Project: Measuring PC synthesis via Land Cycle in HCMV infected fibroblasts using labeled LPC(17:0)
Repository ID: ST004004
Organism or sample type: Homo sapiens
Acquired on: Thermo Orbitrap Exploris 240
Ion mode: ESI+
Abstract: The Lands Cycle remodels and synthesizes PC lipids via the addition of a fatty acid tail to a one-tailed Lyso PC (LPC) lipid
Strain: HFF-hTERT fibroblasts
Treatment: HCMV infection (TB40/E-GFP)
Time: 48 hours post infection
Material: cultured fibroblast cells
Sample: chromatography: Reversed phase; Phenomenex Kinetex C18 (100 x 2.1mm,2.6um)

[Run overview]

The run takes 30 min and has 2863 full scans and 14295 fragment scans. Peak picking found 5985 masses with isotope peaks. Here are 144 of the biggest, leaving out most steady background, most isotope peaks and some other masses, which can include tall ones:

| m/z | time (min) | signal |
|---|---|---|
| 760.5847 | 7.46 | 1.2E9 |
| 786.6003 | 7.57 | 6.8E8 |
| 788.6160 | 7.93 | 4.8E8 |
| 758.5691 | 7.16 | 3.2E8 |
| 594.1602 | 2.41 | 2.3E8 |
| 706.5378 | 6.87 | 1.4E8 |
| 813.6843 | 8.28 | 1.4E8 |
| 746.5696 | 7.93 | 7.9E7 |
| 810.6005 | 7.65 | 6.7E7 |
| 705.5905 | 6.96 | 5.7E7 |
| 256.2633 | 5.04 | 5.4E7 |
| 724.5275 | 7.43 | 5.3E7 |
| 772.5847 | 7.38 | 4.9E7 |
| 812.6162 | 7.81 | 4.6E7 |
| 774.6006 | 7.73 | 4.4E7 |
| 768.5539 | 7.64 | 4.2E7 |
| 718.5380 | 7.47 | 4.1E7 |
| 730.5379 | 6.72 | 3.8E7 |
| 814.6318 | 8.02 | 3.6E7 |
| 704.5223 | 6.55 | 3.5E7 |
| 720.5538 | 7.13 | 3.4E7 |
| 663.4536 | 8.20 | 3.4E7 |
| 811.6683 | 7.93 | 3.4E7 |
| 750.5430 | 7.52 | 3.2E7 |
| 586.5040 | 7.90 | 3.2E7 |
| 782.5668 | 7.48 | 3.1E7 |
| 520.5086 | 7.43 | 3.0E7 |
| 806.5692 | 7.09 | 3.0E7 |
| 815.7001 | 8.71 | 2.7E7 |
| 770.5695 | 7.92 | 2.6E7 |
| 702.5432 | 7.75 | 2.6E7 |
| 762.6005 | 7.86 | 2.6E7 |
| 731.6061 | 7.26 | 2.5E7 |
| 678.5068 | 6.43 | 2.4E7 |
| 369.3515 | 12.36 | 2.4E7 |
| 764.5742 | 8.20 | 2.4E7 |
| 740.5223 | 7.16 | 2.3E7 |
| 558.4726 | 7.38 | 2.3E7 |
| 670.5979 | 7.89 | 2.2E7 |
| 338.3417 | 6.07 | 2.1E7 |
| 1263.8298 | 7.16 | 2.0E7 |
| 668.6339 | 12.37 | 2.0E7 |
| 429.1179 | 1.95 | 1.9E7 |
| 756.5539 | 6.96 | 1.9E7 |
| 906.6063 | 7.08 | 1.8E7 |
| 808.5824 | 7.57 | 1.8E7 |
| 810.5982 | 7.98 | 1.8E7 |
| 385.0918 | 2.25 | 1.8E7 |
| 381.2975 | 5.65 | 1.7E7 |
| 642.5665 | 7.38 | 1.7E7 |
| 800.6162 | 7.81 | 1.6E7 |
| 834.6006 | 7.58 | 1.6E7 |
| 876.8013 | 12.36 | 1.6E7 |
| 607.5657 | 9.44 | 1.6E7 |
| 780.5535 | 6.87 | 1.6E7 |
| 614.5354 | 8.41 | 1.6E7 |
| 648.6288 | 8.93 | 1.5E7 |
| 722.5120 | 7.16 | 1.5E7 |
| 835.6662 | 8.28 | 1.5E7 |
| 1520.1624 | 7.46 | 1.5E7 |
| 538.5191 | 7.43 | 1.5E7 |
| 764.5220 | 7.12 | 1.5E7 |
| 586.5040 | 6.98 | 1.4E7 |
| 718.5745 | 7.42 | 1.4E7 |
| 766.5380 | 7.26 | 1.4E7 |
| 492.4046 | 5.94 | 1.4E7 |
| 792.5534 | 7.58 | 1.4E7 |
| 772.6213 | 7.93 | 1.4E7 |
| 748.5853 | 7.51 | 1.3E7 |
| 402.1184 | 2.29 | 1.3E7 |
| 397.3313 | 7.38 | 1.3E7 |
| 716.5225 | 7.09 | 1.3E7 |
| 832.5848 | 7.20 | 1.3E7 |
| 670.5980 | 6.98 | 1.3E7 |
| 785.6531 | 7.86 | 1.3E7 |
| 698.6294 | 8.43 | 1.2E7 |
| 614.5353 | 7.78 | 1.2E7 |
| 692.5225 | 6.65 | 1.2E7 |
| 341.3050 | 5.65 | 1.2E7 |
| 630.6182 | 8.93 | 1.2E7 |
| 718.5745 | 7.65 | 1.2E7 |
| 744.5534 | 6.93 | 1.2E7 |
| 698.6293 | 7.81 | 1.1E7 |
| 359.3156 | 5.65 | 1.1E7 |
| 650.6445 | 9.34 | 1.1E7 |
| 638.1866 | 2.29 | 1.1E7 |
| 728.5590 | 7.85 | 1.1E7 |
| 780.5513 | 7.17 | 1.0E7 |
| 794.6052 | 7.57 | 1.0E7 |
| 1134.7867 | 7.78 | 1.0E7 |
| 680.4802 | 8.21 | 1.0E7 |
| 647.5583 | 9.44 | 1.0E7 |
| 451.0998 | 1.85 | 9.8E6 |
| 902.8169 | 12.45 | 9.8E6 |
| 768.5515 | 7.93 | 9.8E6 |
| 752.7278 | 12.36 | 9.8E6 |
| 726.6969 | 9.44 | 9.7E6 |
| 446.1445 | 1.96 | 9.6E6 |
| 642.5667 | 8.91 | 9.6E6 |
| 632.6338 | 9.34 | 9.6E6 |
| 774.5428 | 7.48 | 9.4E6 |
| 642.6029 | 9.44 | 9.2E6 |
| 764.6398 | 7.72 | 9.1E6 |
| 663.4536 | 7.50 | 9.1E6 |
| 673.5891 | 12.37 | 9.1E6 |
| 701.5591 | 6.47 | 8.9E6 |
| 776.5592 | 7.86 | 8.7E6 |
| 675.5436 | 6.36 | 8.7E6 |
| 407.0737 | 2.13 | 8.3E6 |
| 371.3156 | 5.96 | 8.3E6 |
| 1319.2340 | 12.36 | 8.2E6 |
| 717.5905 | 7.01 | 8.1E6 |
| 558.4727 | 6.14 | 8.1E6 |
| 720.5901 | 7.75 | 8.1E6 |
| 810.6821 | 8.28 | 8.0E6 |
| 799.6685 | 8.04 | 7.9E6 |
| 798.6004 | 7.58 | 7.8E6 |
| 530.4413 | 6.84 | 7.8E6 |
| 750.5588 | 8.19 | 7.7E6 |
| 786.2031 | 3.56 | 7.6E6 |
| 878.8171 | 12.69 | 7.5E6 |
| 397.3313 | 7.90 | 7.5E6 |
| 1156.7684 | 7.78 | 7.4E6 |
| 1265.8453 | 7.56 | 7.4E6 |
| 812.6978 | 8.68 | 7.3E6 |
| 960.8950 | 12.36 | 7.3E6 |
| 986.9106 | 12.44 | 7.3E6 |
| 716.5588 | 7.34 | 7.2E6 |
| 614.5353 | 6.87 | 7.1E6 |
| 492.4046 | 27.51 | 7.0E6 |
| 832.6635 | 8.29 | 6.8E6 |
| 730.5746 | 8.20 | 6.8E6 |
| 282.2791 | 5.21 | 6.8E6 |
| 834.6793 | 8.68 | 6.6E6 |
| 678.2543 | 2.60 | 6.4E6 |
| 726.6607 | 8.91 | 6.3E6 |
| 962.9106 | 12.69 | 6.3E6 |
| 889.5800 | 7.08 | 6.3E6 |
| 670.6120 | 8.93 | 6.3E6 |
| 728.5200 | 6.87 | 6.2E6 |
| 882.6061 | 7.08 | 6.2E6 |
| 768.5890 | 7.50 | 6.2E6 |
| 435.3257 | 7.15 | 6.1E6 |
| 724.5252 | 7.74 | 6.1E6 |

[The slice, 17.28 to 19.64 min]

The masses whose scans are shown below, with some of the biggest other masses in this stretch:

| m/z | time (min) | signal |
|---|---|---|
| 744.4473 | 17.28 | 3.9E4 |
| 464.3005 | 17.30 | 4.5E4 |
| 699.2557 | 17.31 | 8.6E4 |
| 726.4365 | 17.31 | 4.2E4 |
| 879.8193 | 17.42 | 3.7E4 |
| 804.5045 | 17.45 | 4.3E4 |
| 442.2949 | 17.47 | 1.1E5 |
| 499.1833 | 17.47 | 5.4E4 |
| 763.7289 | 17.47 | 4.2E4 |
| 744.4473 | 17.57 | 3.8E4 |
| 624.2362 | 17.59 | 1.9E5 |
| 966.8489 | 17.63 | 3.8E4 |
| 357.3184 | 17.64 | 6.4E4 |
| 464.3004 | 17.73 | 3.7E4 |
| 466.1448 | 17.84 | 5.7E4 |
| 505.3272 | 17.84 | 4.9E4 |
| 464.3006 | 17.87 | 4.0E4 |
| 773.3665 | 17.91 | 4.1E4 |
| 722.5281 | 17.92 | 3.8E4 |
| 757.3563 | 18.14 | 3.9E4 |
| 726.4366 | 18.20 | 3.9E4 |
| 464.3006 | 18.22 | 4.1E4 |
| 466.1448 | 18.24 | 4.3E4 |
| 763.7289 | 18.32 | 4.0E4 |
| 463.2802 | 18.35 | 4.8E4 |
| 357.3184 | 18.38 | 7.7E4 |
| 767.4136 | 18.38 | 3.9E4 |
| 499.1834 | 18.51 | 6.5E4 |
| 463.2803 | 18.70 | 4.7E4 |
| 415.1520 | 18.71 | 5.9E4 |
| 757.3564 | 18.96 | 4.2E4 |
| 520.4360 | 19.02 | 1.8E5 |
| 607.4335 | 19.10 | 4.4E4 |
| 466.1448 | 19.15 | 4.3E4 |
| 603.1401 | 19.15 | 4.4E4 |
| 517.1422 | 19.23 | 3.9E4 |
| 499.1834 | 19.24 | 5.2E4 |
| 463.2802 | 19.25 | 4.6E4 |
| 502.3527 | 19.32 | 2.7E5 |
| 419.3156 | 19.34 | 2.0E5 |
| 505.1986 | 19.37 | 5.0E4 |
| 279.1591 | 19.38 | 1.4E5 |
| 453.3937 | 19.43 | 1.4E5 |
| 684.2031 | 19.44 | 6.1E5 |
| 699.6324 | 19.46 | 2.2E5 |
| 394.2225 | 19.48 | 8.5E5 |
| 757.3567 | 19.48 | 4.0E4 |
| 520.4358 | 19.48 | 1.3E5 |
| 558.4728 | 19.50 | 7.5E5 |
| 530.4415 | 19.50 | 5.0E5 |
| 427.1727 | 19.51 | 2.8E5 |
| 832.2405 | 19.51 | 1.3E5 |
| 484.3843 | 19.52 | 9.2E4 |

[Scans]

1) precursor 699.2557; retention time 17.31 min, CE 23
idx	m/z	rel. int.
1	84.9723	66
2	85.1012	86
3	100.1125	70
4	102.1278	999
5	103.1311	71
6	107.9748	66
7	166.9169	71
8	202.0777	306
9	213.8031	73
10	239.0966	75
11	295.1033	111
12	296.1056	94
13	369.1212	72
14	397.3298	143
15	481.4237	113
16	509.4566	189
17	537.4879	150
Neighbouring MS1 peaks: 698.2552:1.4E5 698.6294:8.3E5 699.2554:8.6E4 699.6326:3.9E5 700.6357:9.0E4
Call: No confident match or formula. The spectrum may be mixed.

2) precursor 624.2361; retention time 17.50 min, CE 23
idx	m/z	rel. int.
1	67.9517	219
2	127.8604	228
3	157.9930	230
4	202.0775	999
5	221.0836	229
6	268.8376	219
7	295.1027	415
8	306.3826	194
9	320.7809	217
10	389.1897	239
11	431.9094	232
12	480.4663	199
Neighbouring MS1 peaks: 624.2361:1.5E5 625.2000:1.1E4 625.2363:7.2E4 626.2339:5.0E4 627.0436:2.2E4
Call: Formula candidates: C33H39NO9P+ 0.19.

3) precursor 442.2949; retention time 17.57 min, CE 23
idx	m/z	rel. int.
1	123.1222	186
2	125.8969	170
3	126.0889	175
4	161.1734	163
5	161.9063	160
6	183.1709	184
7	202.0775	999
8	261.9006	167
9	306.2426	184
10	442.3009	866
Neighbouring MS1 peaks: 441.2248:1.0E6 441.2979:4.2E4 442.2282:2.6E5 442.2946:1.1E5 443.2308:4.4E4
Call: Formula candidates: C27H40NO4+ 0.18. The spectrum may be mixed.

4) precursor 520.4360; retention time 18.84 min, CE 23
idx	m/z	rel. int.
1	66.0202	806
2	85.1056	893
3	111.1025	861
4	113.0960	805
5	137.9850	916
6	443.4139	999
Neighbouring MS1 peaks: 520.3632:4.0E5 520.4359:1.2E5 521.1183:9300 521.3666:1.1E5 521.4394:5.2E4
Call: Ion formula probably C32H58NO4+. Some main peaks are unassigned, so the spectrum may be mixed. The spectrum may be mixed.

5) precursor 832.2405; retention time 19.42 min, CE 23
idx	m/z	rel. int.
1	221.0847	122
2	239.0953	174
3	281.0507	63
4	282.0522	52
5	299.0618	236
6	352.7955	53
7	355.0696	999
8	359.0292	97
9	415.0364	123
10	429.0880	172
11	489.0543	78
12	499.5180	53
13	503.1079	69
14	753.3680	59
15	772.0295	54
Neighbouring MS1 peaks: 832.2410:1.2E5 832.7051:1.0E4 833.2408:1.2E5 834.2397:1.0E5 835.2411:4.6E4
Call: Likely siloxane background ion. Estimated probability 0.95.

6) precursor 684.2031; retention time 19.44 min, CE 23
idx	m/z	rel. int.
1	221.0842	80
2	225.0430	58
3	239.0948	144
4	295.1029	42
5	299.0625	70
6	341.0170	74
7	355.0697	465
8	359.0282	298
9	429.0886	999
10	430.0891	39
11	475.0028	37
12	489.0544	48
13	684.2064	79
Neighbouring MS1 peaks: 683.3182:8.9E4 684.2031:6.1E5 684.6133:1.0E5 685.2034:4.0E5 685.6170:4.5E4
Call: Likely siloxane background ion. Estimated probability 0.95.

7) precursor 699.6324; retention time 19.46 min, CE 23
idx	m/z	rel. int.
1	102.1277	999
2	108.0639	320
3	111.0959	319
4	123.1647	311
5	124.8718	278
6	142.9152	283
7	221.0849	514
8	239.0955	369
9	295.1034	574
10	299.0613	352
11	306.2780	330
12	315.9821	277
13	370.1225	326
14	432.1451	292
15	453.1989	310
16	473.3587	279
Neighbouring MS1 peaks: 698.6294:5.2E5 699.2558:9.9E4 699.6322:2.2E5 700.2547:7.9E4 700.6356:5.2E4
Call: Ion formula C42H84NO6+; adduct and structure open. The selected precursor is its M+1 isotope peak.

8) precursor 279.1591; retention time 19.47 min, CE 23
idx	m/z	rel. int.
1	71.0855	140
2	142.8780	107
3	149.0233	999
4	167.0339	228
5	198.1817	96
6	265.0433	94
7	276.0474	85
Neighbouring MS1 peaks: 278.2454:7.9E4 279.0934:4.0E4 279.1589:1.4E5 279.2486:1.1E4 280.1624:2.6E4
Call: Tentatively MEHP, CCCCC(CC)COC(=O)c1ccccc1C(=O)O or a related isomer (C16H22O4, [M+H]+). Estimated probability 0.65. Likely class: Benzene and substituted derivatives.
Chance of each structure for C16H22O4 [M+H]+: MEHP, CCCCC(CC)COC(=O)c1ccccc1C(=O)O, p=32%; Octyl hydrogen phthalate, CCCCCCCCOC(=O)c1ccccc1C(=O)O, p=4%; not listed, p=64%
Peak assignments: m/z 71.0855 C5H11+; m/z 149.0233 C8H5O3+; m/z 167.0339 C8H7O4+

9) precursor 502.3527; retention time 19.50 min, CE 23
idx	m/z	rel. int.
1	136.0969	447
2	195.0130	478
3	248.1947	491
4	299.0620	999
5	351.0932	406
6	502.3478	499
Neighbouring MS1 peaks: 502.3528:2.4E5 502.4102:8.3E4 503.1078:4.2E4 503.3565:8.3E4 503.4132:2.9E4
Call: Likely siloxane background ion. A better scan would help confirm this. Estimated probability 0.93.

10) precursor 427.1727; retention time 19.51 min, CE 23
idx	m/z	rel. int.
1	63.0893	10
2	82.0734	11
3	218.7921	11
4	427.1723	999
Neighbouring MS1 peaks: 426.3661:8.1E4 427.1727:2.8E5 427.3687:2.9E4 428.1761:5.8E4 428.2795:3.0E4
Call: Ion formula probably C22H28NaO7+. This ion alone may not settle the call.

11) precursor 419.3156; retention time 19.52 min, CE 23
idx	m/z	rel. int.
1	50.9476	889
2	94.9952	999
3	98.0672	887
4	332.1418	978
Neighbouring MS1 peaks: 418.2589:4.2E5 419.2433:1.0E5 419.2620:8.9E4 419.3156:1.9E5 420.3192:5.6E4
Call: Ion formula probably C26H43O4+. A better scan would help confirm this. The spectrum may be mixed.

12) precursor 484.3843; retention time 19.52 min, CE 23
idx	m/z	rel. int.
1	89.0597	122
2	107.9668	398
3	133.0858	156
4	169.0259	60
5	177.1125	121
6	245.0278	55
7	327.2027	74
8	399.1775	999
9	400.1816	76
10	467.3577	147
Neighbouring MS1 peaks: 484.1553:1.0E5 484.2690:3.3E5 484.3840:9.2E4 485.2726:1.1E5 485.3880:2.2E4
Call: Ion C24H54NO8+, likely [M+NH4]+ of C24H50O8; structure open. The spectrum may be mixed.

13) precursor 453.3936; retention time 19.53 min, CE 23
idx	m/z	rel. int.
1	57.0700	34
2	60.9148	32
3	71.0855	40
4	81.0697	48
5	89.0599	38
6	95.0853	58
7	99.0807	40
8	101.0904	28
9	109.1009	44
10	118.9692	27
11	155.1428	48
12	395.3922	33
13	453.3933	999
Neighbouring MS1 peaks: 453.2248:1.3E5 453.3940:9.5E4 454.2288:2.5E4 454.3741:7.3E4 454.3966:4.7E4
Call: Ion formula probably C28H53O4+. Estimated probability 0.64. The spectrum may be mixed.
Peak assignments: m/z 57.0700 C4H9+; m/z 71.0855 C5H11+; m/z 81.0697 C6H9+; m/z 95.0853 C7H11+; m/z 99.0807 C6H11O+; m/z 109.1009 C8H13+; m/z 155.1428 C10H19O+; m/z 453.3933 precursor

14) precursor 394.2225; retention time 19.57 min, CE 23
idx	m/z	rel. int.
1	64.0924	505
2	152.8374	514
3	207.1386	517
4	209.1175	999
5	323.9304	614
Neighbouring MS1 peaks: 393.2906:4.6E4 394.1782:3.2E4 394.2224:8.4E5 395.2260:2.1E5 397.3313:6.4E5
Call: Tentatively Bisphenol A bis(2,3-dihydroxypropyl) ether, CC(C)(c1ccc(OCC(O)CO)cc1)c1ccc(OCC(O)CO)cc1 or a related isomer (C21H28O6, [M+NH4]+).

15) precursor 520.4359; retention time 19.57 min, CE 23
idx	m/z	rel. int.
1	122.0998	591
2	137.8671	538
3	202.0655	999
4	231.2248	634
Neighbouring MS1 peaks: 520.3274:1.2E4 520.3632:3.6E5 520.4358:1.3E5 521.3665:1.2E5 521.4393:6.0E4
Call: Ion formula probably C32H58NO4+. Some main peaks are unassigned, so the spectrum may be mixed. The spectrum may be mixed.

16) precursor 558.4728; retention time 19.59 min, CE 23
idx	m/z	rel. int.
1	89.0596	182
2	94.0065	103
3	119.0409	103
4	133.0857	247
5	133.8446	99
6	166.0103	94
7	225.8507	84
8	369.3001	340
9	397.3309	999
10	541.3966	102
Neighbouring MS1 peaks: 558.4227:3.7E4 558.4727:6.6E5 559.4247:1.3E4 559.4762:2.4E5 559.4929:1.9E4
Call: Ion formula probably C32H64NO6+.
Peak assignments: m/z 369.3001 C22H41O4+; m/z 397.3309 C24H45O4+

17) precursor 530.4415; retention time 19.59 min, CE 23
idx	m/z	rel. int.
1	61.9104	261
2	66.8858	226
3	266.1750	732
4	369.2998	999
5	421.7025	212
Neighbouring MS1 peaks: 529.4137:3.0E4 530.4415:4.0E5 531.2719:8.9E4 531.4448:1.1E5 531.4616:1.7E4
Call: Ion formula probably C30H60NO6+. Estimated probability 0.71.
Peak assignments: m/z 266.1750 C15H24NO3+; m/z 369.2998 C22H41O4+

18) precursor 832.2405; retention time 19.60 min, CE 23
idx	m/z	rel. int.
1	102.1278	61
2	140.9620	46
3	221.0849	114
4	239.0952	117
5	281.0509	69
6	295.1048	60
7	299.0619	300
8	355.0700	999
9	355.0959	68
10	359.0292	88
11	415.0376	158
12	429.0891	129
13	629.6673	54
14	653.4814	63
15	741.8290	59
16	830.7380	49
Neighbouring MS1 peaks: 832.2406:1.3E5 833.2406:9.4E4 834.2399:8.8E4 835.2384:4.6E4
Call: Likely siloxane background ion. Estimated probability 0.95.

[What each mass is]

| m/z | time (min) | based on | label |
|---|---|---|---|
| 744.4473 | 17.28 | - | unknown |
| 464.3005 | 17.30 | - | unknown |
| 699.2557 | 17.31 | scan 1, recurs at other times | unknown (perhaps background, or a peak's tail) |
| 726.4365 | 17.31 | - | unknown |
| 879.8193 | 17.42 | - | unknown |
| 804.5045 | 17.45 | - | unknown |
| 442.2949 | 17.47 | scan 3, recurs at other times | unknown (perhaps background, or a peak's tail) |
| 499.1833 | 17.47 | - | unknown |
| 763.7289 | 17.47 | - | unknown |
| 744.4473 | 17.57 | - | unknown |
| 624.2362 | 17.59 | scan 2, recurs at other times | unknown (perhaps background, or a peak's tail) |
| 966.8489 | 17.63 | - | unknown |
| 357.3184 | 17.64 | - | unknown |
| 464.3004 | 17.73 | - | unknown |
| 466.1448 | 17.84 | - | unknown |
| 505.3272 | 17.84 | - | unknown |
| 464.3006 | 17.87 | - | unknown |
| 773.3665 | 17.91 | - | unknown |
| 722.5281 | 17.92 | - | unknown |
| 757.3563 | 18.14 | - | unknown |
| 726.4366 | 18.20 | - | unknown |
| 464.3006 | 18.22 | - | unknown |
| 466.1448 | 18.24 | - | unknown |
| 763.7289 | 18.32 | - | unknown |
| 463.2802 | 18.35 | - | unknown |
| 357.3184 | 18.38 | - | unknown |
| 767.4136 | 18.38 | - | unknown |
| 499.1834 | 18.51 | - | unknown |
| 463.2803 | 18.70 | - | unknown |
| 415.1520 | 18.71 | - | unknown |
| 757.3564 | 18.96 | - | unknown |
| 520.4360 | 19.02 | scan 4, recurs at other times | tentatively C32H58NO4+ (the spectrum may be mixed) (perhaps background, or a peak's tail) |
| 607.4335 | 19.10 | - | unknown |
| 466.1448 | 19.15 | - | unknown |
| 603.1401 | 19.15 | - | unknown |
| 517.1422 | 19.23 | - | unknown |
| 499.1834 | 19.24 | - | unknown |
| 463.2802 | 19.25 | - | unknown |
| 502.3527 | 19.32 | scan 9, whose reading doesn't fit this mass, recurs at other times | unknown (perhaps background, or a peak's tail) |
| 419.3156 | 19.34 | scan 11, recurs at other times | tentatively C26H43O4+ (the spectrum may be mixed) (perhaps background, or a peak's tail) |
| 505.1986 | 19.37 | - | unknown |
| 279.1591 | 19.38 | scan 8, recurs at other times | tentatively MEHP or an isomer, C16H22O4 [M+H]+, usually a lab contaminant (perhaps background, or a peak's tail) |
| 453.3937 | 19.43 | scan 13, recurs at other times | tentatively C28H53O4+ (the spectrum may be mixed) (perhaps background, or a peak's tail) |
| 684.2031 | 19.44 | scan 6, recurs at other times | probably a siloxane background ion (perhaps background, or a peak's tail) |
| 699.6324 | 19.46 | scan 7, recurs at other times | perhaps an isotope peak of C42H84NO6+ (perhaps background, or a peak's tail) |
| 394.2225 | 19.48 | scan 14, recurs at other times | tentatively Bisphenol A bis(2,3-dihydroxypropyl) ether or an isomer, C21H28O6 [M+NH4]+, usually a lab contaminant (perhaps background, or a peak's tail) |
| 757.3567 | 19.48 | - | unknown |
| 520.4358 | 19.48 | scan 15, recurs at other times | tentatively C32H58NO4+ (the spectrum may be mixed) (perhaps background, or a peak's tail) |
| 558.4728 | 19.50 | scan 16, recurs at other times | tentatively C32H64NO6+ (perhaps background, or a peak's tail) |
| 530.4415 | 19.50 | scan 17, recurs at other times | tentatively C30H60NO6+ (perhaps background, or a peak's tail) |
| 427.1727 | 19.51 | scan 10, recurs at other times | tentatively C22H28NaO7+ (perhaps background, or a peak's tail) |
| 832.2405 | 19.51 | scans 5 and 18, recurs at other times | probably a siloxane background ion (perhaps background, or a peak's tail) |
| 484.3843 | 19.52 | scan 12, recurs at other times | probably C24H50O8 [M+NH4]+ (the spectrum may be mixed) (perhaps background, or a peak's tail) |